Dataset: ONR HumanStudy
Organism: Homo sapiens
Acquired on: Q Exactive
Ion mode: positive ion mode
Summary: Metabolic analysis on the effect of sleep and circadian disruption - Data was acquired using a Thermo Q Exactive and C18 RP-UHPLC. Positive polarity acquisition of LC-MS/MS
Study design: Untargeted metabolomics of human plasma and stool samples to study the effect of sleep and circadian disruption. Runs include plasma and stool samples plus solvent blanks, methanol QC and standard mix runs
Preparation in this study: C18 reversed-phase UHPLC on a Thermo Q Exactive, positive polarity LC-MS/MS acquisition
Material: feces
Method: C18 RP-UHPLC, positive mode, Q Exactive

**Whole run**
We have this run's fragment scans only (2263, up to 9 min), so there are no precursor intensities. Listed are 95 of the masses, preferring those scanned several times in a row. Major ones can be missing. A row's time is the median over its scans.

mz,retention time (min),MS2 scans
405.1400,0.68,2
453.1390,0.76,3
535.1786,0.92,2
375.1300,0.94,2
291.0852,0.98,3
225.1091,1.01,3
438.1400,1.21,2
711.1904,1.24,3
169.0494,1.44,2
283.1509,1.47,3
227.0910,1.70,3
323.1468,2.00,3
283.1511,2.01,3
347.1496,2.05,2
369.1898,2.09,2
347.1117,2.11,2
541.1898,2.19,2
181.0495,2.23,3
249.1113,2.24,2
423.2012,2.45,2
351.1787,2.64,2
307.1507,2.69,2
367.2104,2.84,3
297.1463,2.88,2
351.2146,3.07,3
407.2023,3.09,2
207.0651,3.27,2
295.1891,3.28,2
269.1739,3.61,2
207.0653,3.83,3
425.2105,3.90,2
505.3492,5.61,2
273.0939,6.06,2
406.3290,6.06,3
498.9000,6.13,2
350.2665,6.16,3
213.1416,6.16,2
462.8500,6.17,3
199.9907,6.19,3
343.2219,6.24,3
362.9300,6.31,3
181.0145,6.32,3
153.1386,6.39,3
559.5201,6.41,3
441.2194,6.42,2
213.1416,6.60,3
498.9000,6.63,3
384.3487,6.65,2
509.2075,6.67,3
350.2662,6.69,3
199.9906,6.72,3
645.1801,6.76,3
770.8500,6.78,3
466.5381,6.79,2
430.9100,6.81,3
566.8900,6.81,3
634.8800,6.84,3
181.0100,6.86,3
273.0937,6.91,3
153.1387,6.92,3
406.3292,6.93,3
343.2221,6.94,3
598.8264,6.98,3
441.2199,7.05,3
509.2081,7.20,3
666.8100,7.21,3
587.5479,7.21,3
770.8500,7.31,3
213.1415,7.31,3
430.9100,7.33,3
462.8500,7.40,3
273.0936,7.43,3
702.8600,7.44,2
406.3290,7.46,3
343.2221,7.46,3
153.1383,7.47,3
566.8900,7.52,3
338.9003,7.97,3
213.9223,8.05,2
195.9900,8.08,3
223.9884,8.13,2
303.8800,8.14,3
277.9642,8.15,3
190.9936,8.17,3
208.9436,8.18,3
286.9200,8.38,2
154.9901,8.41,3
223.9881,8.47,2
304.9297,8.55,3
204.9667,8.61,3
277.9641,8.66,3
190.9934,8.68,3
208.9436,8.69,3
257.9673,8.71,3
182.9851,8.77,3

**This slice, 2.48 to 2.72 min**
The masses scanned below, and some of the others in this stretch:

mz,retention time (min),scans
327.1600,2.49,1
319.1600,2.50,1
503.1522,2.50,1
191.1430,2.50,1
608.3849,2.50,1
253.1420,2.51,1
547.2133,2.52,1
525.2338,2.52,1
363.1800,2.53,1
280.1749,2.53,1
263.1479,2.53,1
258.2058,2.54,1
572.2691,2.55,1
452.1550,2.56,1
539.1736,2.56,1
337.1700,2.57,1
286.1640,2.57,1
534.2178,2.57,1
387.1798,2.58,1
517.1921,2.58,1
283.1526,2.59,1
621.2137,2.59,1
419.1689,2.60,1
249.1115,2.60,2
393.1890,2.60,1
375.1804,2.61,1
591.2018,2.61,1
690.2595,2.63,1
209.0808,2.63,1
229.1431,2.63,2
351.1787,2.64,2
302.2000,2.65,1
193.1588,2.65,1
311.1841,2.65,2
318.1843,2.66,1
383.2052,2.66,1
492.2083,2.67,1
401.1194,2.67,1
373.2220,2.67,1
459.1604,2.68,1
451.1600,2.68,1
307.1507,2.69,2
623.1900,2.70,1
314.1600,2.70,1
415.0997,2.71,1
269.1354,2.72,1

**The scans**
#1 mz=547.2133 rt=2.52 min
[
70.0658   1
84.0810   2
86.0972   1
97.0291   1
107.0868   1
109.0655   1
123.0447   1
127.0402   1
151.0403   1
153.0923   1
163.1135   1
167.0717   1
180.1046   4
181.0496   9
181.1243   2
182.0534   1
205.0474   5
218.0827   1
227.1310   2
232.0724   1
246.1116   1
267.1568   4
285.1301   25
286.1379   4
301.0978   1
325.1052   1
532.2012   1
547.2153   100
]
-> Ion C26H36NaO11+, likely [M+Na]+ of C26H36O11; structure open. Likely class: Lignan glycosides. Another ion of the same compound would help confirm this.
Fragment ions: 181.0496: C9H9O4+ | 205.0474: C9H10NaO4+ | 267.1568: C13H24NaO4+ | 285.1301: C12H22NaO6+ | 547.2153: C26H36NaO11+ (precursor)

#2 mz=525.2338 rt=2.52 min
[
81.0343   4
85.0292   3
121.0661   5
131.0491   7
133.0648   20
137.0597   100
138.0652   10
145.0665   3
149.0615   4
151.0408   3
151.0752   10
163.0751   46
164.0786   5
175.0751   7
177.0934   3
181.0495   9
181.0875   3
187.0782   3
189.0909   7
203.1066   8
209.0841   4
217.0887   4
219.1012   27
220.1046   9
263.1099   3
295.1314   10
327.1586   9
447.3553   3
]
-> Elutes with scan 1, and the two masses fit one molecule, C26H36O11, as [M+Na]+ there and [M+H]+ here. Tentatively Secoisolariciresinol monoglucoside, COc1cc(CC(CO)C(COC2OC(CO)C(O)C(O)C2O)Cc2ccc(O)c(OC)c2)ccc1O or a related isomer (C26H36O11, [M+H]+).
Fragment ions: 81.0343: C5H5O+ | 131.0491: C9H7O+ | 133.0648: C9H9O+ | 137.0597: C8H9O2+ | 151.0752: C9H11O2+ | 163.0751: C10H11O2+ | 175.0751: C11H11O2+ | 181.0495: C9H9O4+ | 189.0909: C12H13O2+ | 203.1066: C13H15O2+ | 219.1012: C13H15O3+ | 327.1586: C20H23O4+ (loss of C6H14O7)
Candidates for C26H36O11 [M+H]+, with the chance of each: Secoisolariciresinol monoglucoside, COc1cc(CC(CO)C(COC2OC(CO)C(O)C(O)C2O)Cc2ccc(O)c(OC)c2)ccc1O (0.27) | something else (0.73)

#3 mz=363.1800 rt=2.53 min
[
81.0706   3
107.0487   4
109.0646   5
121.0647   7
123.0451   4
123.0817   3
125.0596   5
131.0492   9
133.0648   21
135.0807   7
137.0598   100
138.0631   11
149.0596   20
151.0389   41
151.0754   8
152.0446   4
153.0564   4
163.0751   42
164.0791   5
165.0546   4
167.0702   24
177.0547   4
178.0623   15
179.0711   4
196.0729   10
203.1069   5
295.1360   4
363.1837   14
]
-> Ion C20H27O6+, likely [M+H]+ of C20H26O6; structure open.
Fragment ions: 109.0646: C7H9O+ | 121.0647: C8H9O+ | 125.0596: C7H9O2+ | 131.0492: C9H7O+ | 133.0648: C9H9O+ | 135.0807: C9H11O+ | 137.0598: C8H9O2+ | 149.0596: C9H9O2+ | 151.0389: C8H7O3+ | 151.0754: C9H11O2+ | 163.0751: C10H11O2+ | 165.0546: C9H9O3+ (loss of C11H18O3) | 167.0702: C9H11O3+ (loss of C11H16O3) | 177.0547: C10H9O3+ (loss of C10H18O3) | 178.0623: C10H10O3+• | 203.1069: C13H15O2+ (loss of C7H12O4) | 363.1837: C20H27O6+ (precursor)
Candidates for C20H26O6 [M+H]+, with the chance of each: Secoisolariciresinol, COc1cc(CC(CO)C(CO)Cc2ccc(O)c(OC)c2)ccc1O (0.14) | COc1cc(C(O)C(C)C(C)C(O)c2ccc(O)c(OC)c2)ccc1O (0.06) | Ligraminol E, COc1cc(CC(CO)Oc2ccc(CCCO)cc2OC)ccc1O (0.03) | something else (0.77)

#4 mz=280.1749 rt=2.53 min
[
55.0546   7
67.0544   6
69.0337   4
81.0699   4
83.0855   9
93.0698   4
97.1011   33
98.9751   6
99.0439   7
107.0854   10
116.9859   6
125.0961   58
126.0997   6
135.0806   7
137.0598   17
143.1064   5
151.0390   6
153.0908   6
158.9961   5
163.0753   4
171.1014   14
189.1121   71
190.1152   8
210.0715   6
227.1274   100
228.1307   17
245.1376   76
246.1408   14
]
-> Ion C12H26NO6+, likely [M+NH4]+ of C12H22O6; structure open.
Fragment ions: 55.0546: C4H7+ | 67.0544: C5H7+ | 69.0337: C4H5O+ | 81.0699: C6H9+ | 83.0855: C6H11+ (loss of C6H15NO6) | 93.0698: C7H9+ | 97.1011: C7H13+ (loss of C5H13NO6) | 99.0439: C5H7O2+ | 107.0854: C8H11+ | 125.0961: C8H13O+ | 135.0806: C9H11O+ | 137.0598: C8H9O2+ | 143.1064: C8H15O2+ (loss of C4H11NO4) | 151.0390: C8H7O3+ | 153.0908: C9H13O2+ | 163.0753: C10H11O2+ | 171.1014: C9H15O3+ | 189.1121: C9H17O4+ (loss of C3H9NO2) | 227.1274: C12H19O4+ (loss of 2 H2O + NH3) | 245.1376: C12H21O5+ (loss of H2O + NH3)

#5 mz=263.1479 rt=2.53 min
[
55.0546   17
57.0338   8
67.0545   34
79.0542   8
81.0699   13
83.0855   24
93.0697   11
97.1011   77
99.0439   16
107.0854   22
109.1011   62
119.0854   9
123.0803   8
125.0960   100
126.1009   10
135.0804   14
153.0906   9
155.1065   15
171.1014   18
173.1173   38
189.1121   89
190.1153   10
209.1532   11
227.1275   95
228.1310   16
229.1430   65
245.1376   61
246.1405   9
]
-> Elutes with scan 4, and the two masses fit one molecule, C12H22O6, as [M+NH4]+ there and [M+H]+ here. [M+H]+ of C12H22O6. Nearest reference: MG 9:1;O2; the fit is partial. Only the carbons, unsaturation and extra oxygens of the chain are known.
Fragment ions: 55.0546: C4H7+ | 57.0338: C3H5O+ | 67.0545: C5H7+ (loss of C7H16O6) | 79.0542: C6H7+ | 81.0699: C6H9+ (loss of C6H14O6) | 83.0855: C6H11+ (loss of C6H12O6) | 93.0697: C7H9+ | 97.1011: C7H13+ (loss of C5H10O6) | 107.0854: C8H11+ | 109.1011: C8H13+ (loss of C4H10O6) | 125.0960: C8H13O+ (loss of C4H10O5) | 135.0804: C9H11O+ | 153.0906: C9H13O2+ | 171.1014: C9H15O3+ (loss of C3H8O3) | 189.1121: C9H17O4+ (loss of C3H6O2) | 227.1275: C12H19O4+ (loss of 2 H2O) | 245.1376: C12H21O5+ (loss of H2O)

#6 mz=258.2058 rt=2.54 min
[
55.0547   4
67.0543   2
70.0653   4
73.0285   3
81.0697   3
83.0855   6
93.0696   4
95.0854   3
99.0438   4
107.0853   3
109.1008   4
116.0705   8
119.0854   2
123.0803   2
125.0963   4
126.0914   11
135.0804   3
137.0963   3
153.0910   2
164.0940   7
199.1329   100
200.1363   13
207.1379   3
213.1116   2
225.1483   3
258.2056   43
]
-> Composition C14H28NO3+; not identified further.
Fragment ions: 55.0547: C4H7+ | 70.0653: C4H8N+ (loss of C10H20O3) | 83.0855: C6H11+ (loss of C8H17NO3) | 99.0438: C5H7O2+ (loss of C9H21NO) | 109.1008: C8H13+ (loss of C6H15NO3) | 116.0705: C5H10NO2+ (loss of C9H18O) | 125.0963: C8H13O+ (loss of C6H15NO2) | 126.0914: C7H12NO+ (loss of C7H16O2) | 199.1329: C11H19O3+ (loss of C3H9N) | 258.2056: C14H28NO3+ (precursor)
Candidates for C14H28NO3 [M]+, with the chance of each: CC(=O)CCCCCCC(=O)OCC[N+](C)(C)C (in silico) (0.12) | C[N+](C)(C)CCOC(=O)CCCCCCCC=O (in silico) (0.05) | something else (0.83)

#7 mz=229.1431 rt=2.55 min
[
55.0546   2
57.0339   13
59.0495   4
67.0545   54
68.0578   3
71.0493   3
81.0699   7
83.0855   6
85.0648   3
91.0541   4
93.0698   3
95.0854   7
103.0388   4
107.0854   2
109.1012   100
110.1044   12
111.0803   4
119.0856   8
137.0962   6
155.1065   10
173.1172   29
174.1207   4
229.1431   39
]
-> Composition C12H21O4+; not identified further. May be an in-source fragment.
Fragment ions: 57.0339: C3H5O+ (loss of C9H16O3) | 67.0545: C5H7+ (loss of C7H14O4) | 81.0699: C6H9+ (loss of C6H12O4) | 83.0855: C6H11+ (loss of C6H10O4) | 95.0854: C7H11+ (loss of C5H10O4) | 103.0388: C4H7O3+ (loss of C8H14O) | 109.1012: C8H13+ (loss of C4H8O4) | 111.0803: C7H11O+ (loss of C5H10O3) | 119.0856: C9H11+ | 137.0962: C9H13O+ (loss of C3H8O3) | 155.1065: C9H15O2+ (loss of C3H6O2) | 173.1172: C9H17O3+ (loss of C3H4O) | 229.1431: C12H21O4+ (precursor)

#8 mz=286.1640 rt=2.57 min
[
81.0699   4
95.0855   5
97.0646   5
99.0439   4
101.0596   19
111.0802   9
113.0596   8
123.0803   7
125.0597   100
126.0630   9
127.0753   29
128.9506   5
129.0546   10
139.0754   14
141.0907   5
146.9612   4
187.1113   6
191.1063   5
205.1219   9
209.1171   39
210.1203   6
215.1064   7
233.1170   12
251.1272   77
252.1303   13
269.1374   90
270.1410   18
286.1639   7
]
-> Ion C14H24NO5+, likely [M+NH4]+ of C14H20O5; structure open.
Fragment ions: 95.0855: C7H11+ (loss of C7H13NO5) | 97.0646: C6H9O+ (loss of C8H15NO4) | 99.0439: C5H7O2+ (loss of C9H17NO3) | 101.0596: C5H9O2+ (loss of C9H15NO3) | 111.0802: C7H11O+ (loss of C7H13NO4) | 113.0596: C6H9O2+ (loss of C8H15NO3) | 123.0803: C8H11O+ (loss of C6H13NO4) | 125.0597: C7H9O2+ (loss of C7H15NO3) | 127.0753: C7H11O2+ (loss of C7H13NO3) | 129.0546: C6H9O3+ (loss of C8H15NO2) | 139.0754: C8H11O2+ (loss of C6H13NO3) | 141.0907: C8H13O2+ (loss of C6H11NO3) | 187.1113: C13H15O+ | 191.1063: C12H15O2+ | 205.1219: C13H17O2+ | 209.1171: C12H17O3+ (loss of C2H7NO2) | 215.1064: C14H15O2+ | 233.1170: C14H17O3+ (loss of 2 H2O + NH3) | 251.1272: C14H19O4+ (loss of H2O + NH3) | 269.1374: C14H21O5+ (loss of NH3) | 286.1639: C14H24NO5+ (precursor)
Candidates for C14H20O5 [M+NH4]+, with the chance of each: CC1(C2CCC(C3(C)CCC(=O)O3)O2)CCC(=O)O1 (0.47) | something else (0.53)

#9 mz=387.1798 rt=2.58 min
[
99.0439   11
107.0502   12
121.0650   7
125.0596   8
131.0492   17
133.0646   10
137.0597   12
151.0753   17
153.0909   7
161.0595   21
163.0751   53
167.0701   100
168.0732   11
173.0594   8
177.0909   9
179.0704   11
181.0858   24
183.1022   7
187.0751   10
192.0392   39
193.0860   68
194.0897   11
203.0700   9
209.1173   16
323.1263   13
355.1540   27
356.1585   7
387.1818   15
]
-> Composition C22H27O6+; not identified further.
Fragment ions: 99.0439: C5H7O2+ | 121.0650: C8H9O+ | 125.0596: C7H9O2+ | 131.0492: C9H7O+ | 133.0646: C9H9O+ | 137.0597: C8H9O2+ | 151.0753: C9H11O2+ | 153.0909: C9H13O2+ | 161.0595: C10H9O2+ | 163.0751: C10H11O2+ | 167.0701: C9H11O3+ | 173.0594: C11H9O2+ | 177.0909: C11H13O2+ | 179.0704: C10H11O3+ | 181.0858: C10H13O3+ | 183.1022: C10H15O3+ | 187.0751: C12H11O2+ | 193.0860: C11H13O3+ (loss of C11H14O3) | 203.0700: C12H11O3+ (loss of C10H16O3) | 209.1173: C12H17O3+ (loss of C10H10O3) | 323.1263: C20H19O4+ | 355.1540: C21H23O5+ (loss of CH4O) | 387.1818: C22H27O6+ (precursor)

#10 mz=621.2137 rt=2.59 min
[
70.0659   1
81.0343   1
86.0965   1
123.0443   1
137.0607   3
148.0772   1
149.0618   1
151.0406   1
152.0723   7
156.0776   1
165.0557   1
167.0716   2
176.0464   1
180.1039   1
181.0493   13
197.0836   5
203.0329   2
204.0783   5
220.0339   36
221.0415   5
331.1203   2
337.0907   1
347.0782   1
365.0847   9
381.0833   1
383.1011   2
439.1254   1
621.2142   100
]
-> Ion C28H38NaO14+, likely [M+Na]+ of C28H38O14; structure open.
Fragment ions: 181.0493: C9H9O4+ | 203.0329: C11H7O4+ | 204.0783: C12H12O3+• | 220.0339: C9H9NaO5+• | 221.0415: C9H10NaO5+ | 621.2142: C28H38NaO14+ (precursor)

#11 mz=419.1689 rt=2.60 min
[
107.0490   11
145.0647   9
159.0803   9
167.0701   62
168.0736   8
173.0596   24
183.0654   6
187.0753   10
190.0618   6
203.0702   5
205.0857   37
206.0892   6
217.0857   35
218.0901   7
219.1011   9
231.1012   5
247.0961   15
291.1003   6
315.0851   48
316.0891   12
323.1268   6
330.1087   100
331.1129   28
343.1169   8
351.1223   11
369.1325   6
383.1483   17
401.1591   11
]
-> [M+H]+ of C22H26O8; best candidate, uncertain: syringaresinol, COc1cc(C2OCC3C(c4cc(OC)c(O)c(OC)c4)OCC23)cc(OC)c1O.
Fragment ions: 107.0490: C7H7O+ | 145.0647: C10H9O+ | 159.0803: C11H11O+ | 167.0701: C9H11O3+ | 173.0596: C11H9O2+ | 183.0654: C9H11O4+ | 187.0753: C12H11O2+ | 203.0702: C12H11O3+ | 205.0857: C12H13O3+ | 217.0857: C13H13O3+ | 219.1011: C13H15O3+ | 231.1012: C14H15O3+ (loss of C8H12O5) | 247.0961: C14H15O4+ (loss of C8H12O4) | 291.1003: C19H15O3+ | 315.0851: C17H15O6+ (loss of C5H12O2) | 323.1268: C20H19O4+ | 330.1087: C18H18O6+• | 343.1169: C19H19O6+ (loss of C3H8O2) | 351.1223: C21H19O5+ | 369.1325: C21H21O6+ | 383.1483: C22H23O6+ (loss of 2 H2O) | 401.1591: C22H25O7+ (loss of H2O)
Candidates for C22H26O8 [M+H]+, with the chance of each: syringaresinol, COc1cc(C2OCC3C(c4cc(OC)c(O)c(OC)c4)OCC23)cc(OC)c1O (0.66) | something else (0.34)

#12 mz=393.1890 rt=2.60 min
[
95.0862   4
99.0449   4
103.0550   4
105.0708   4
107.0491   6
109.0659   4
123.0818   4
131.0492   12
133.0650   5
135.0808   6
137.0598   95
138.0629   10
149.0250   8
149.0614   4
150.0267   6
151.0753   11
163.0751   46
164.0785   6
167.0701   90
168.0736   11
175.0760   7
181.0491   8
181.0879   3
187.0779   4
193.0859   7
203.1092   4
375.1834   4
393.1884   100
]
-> Ion C21H29O7+, likely [M+H]+ of C21H28O7; structure open. Likely class: Dibenzylbutane lignans.
Fragment ions: 95.0862: C7H11+ | 99.0449: C5H7O2+ | 103.0550: C8H7+ | 105.0708: C8H9+ | 107.0491: C7H7O+ | 131.0492: C9H7O+ | 133.0650: C9H9O+ | 135.0808: C9H11O+ | 137.0598: C8H9O2+ | 151.0753: C9H11O2+ | 163.0751: C10H11O2+ | 167.0701: C9H11O3+ | 175.0760: C11H11O2+ | 181.0491: C9H9O4+ | 193.0859: C11H13O3+ | 393.1884: C21H29O7+ (precursor)
Candidates for C21H28O7 [M+H]+, with the chance of each: COc1cc(CC(CO)C(CO)Cc2cc(OC)c(O)c(OC)c2)ccc1O (0.44) | something else (0.56)

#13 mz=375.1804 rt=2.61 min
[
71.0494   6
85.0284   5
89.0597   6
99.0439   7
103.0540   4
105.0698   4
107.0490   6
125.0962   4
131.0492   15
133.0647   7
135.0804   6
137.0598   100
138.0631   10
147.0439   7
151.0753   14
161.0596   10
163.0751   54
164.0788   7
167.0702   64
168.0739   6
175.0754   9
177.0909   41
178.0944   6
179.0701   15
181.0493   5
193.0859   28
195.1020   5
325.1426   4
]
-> Elutes with scan 12, and the two masses fit one molecule, C21H28O7, as [M+H]+ there and [M+H-H2O]+ here. That would make the ion C21H27O6+.
Fragment ions: 71.0494: C4H7O+ | 85.0284: C4H5O2+ | 99.0439: C5H7O2+ | 105.0698: C8H9+ | 107.0490: C7H7O+ | 131.0492: C9H7O+ | 133.0647: C9H9O+ | 135.0804: C9H11O+ | 137.0598: C8H9O2+ | 147.0439: C9H7O2+ | 151.0753: C9H11O2+ | 161.0596: C10H9O2+ | 163.0751: C10H11O2+ | 167.0702: C9H11O3+ | 175.0754: C11H11O2+ | 177.0909: C11H13O2+ (loss of C10H14O4) | 179.0701: C10H11O3+ (loss of C11H16O3) | 181.0493: C9H9O4+ (loss of C12H18O2) | 193.0859: C11H13O3+ (loss of C10H14O3) | 195.1020: C11H15O3+ (loss of C10H12O3) | 325.1426: C20H21O4+
Candidates, with the chance of each: COc1cc(CC(CO)C(CO)Cc2cc(OC)c(O)c(OC)c2)ccc1O as [M+H-H2O]+ (0.18) | COc1cc(CC2COCC2Cc2cc(OC)c(O)c(OC)c2)ccc1O as [M+H]+ (in silico) (0.04) | something else (0.78)

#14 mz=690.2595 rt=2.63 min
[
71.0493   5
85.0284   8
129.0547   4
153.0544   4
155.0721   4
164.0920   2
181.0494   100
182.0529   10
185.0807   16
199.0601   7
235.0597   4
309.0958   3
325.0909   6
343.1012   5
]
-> Ion C30H44NO17+, likely [M+NH4]+ of C30H40O17; structure open. Likely class: Tannins.
Fragment ions: 71.0493: C4H7O+ | 85.0284: C4H5O2+ | 181.0494: C9H9O4+ | 185.0807: C9H13O4+ | 199.0601: C9H11O5+ | 235.0597: C12H11O5+ | 325.0909: C15H17O8+ | 343.1012: C15H19O9+
Candidates for C30H40O17 [M+NH4]+, with the chance of each: COc1cc(OC)c(OC2OC(COC(=O)c3cc(OC)c(OC4OC(C)C(O)C(O)C4O)c(OC)c3)C(O)C(O)C2O)c(OC)c1 (in silico) (0.07) | COc1cc(OC2OC(COC(=O)c3cc(OC)c(OC4OC(C)C(O)C(O)C4O)c(OC)c3)C(O)C(O)C2O)cc(OC)c1OC (in silico) (0.06) | something else (0.87)

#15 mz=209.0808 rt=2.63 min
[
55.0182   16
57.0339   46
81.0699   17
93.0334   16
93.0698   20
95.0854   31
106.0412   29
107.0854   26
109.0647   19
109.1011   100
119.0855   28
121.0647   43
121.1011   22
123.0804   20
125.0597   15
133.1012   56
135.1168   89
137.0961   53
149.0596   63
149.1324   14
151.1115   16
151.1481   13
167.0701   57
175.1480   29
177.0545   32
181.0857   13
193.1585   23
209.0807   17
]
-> [M+H]+ of C11H12O4; best candidate, uncertain: Sinapaldehyde, COc1cc(C=CC=O)cc(OC)c1O.
Fragment ions: 55.0182: C3H3O+ (loss of C8H10O3) | 57.0339: C3H5O+ (loss of C8H8O3) | 81.0699: C6H9+ (loss of C5H4O4) | 93.0334: C6H5O+ (loss of C5H8O3) | 93.0698: C7H9+ (loss of C4H4O4) | 95.0854: C7H11+ (loss of C4H2O4) | 106.0412: C7H6O+• | 107.0854: C8H11+ (loss of C3H2O4) | 109.0647: C7H9O+ (loss of C4H4O3) | 109.1011: C8H13+ (loss of C3O4) | 119.0855: C9H11+ (loss of C2H2O4) | 121.0647: C8H9O+ (loss of C3H4O3) | 121.1011: C9H13+ (loss of C2O4) | 123.0804: C8H11O+ (loss of C3H2O3) | 125.0597: C7H9O2+ (loss of C4H4O2) | 137.0961: C9H13O+ (loss of C2O3) | 149.0596: C9H9O2+ (loss of C2H4O2) | 167.0701: C9H11O3+ (loss of C2H2O) | 177.0545: C10H9O3+ (loss of CH4O) | 181.0857: C10H13O3+ (loss of CO) | 209.0807: C11H13O4+ (precursor)
Candidates for C11H12O4 [M+H]+, with the chance of each: Sinapaldehyde, COc1cc(C=CC=O)cc(OC)c1O (0.51) | something else (0.49)

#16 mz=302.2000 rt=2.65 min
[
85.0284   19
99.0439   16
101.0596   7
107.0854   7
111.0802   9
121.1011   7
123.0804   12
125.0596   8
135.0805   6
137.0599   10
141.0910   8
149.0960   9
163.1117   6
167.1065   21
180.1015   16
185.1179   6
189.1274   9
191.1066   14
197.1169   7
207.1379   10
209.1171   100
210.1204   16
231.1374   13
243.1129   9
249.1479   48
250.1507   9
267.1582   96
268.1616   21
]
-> Fragments with one fitting formula: 121.1011 C9H13+, 107.0854 C8H11+, 85.0284 C4H5O2+. No formula scored well. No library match.

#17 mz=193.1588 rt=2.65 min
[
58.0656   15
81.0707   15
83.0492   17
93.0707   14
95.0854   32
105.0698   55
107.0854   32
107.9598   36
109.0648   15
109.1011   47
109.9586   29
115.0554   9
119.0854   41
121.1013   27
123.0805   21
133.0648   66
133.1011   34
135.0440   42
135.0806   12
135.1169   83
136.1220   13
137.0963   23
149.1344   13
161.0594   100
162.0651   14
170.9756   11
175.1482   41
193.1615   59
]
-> Losses from the precursor: H2O to 175.1482, C4H8 to 137.0963. Fragments with one fitting formula: 137.0963 C9H13O+, 135.1169 C10H15+, 133.1011 C10H13+, 121.1013 C9H13+, 119.0854 C9H11+, 109.1011 C8H13+, 107.0854 C8H11+, 105.0698 C8H9+, 95.0854 C7H11+, 93.0707 C7H9+, 81.0707 C6H9+. No formula scored well. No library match.

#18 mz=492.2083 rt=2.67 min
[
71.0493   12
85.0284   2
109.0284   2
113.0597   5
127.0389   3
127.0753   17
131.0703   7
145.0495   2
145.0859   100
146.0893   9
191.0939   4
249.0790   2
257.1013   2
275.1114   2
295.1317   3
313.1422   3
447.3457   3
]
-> Ion C21H34NO12+, likely [M+NH4]+ of C21H30O12; structure open.
Fragment ions: 71.0493: C4H7O+ | 113.0597: C6H9O2+ | 127.0753: C7H11O2+ | 131.0703: C6H11O3+ | 145.0859: C7H13O3+

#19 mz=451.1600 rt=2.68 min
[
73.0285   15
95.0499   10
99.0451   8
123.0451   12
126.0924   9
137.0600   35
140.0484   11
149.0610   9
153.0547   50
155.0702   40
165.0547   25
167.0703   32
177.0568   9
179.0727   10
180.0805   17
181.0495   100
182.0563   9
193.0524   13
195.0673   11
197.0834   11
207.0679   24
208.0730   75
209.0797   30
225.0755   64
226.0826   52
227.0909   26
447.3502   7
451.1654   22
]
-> Composition C22H27O10+; not identified further.
Fragment ions: 73.0285: C3H5O2+ | 95.0499: C6H7O+ | 137.0600: C8H9O2+ | 153.0547: C8H9O3+ | 155.0702: C8H11O3+ | 165.0547: C9H9O3+ | 167.0703: C9H11O3+ | 181.0495: C9H9O4+ | 208.0730: C11H12O4+• | 209.0797: C11H13O4+ | 225.0755: C11H13O5+ | 226.0826: C11H14O5+• | 227.0909: C11H15O5+

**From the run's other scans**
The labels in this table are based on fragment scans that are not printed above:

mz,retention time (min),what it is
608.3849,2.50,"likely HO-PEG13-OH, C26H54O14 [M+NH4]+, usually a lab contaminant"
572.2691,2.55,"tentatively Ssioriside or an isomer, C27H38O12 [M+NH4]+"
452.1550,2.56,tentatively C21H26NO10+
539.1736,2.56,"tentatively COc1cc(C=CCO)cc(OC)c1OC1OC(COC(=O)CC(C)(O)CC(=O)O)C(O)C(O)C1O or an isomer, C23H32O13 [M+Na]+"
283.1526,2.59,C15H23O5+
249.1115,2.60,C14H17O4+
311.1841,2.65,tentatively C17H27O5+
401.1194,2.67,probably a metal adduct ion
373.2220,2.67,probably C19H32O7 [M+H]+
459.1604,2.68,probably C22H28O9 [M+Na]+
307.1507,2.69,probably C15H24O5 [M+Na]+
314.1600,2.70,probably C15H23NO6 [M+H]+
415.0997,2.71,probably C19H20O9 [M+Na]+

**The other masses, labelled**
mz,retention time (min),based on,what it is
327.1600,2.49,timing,probably [M+H-2H2O]+ of the molecule that gives 363.1800 (C20H26O6)
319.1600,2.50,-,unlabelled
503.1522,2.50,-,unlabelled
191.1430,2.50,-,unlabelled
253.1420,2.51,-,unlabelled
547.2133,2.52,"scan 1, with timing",probably [M+Na]+ of the molecule that gives 525.2338 (tentatively Secoisolariciresinol monoglucoside or an isomer)
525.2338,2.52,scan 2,"tentatively Secoisolariciresinol monoglucoside or an isomer, C26H36O11 [M+H]+"
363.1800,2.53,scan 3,probably C20H26O6 [M+H]+
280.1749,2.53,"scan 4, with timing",probably [M+NH4]+ of the molecule that gives 263.1479 (tentatively MG 9:1;O2 or an isomer)
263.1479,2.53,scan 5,"tentatively MG 9:1;O2 or an isomer, C12H22O6 [M+H]+"
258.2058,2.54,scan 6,C14H28NO3+
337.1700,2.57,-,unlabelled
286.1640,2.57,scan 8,probably C14H20O5 [M+NH4]+
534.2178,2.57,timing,probably [M+NH4]+ of the molecule that gives 539.1736 (C23H32O13)
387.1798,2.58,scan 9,C22H27O6+
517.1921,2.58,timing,probably [M+H]+ of the molecule that gives 539.1736 (C23H32O13)
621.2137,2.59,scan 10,probably C28H38O14 [M+Na]+
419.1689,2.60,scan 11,"tentatively syringaresinol, C22H26O8 [M+H]+"
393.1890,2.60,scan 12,probably C21H28O7 [M+H]+
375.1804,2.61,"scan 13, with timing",probably [M+H-H2O]+ of the molecule that gives 393.1890 (C21H28O7)
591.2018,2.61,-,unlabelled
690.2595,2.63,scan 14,probably C30H40O17 [M+NH4]+
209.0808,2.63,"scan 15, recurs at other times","tentatively Sinapaldehyde, C11H12O4 [M+H]+ (perhaps background, or a peak's tail)"
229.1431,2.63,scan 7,C12H21O4+
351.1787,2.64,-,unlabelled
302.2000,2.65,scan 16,unlabelled
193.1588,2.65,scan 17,unlabelled
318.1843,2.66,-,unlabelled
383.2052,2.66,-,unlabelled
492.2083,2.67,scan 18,probably C21H30O12 [M+NH4]+
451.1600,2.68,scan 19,C22H27O10+
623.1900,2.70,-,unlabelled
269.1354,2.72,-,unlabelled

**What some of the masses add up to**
- At 2.52 min, 2 masses probably come from one molecule, tentatively Secoisolariciresinol monoglucoside or an isomer (C26H36O11): 525.2338 [M+H]+ and 547.2133 [M+Na]+.
- At 2.53 min, 2 masses probably come from one molecule, C20H26O6: 363.1800 [M+H]+ and 327.1600 [M+H-2H2O]+.
- At 2.53 min, 2 masses probably come from one molecule, tentatively MG 9:1;O2 or an isomer (C12H22O6): 263.1479 [M+H]+ and 280.1749 [M+NH4]+.
- At 2.56 min, 3 masses probably come from one molecule, tentatively COc1cc(C=CCO)cc(OC)c1OC1OC(COC(=O)CC(C)(O)CC(=O)O)C(O)C(O)C1O or an isomer (C23H32O13): 539.1736 [M+Na]+, 517.1921 [M+H]+ and 534.2178 [M+NH4]+.
- At 2.60 min, 2 masses probably come from one molecule, C21H28O7: 393.1890 [M+H]+ and 375.1804 [M+H-H2O]+.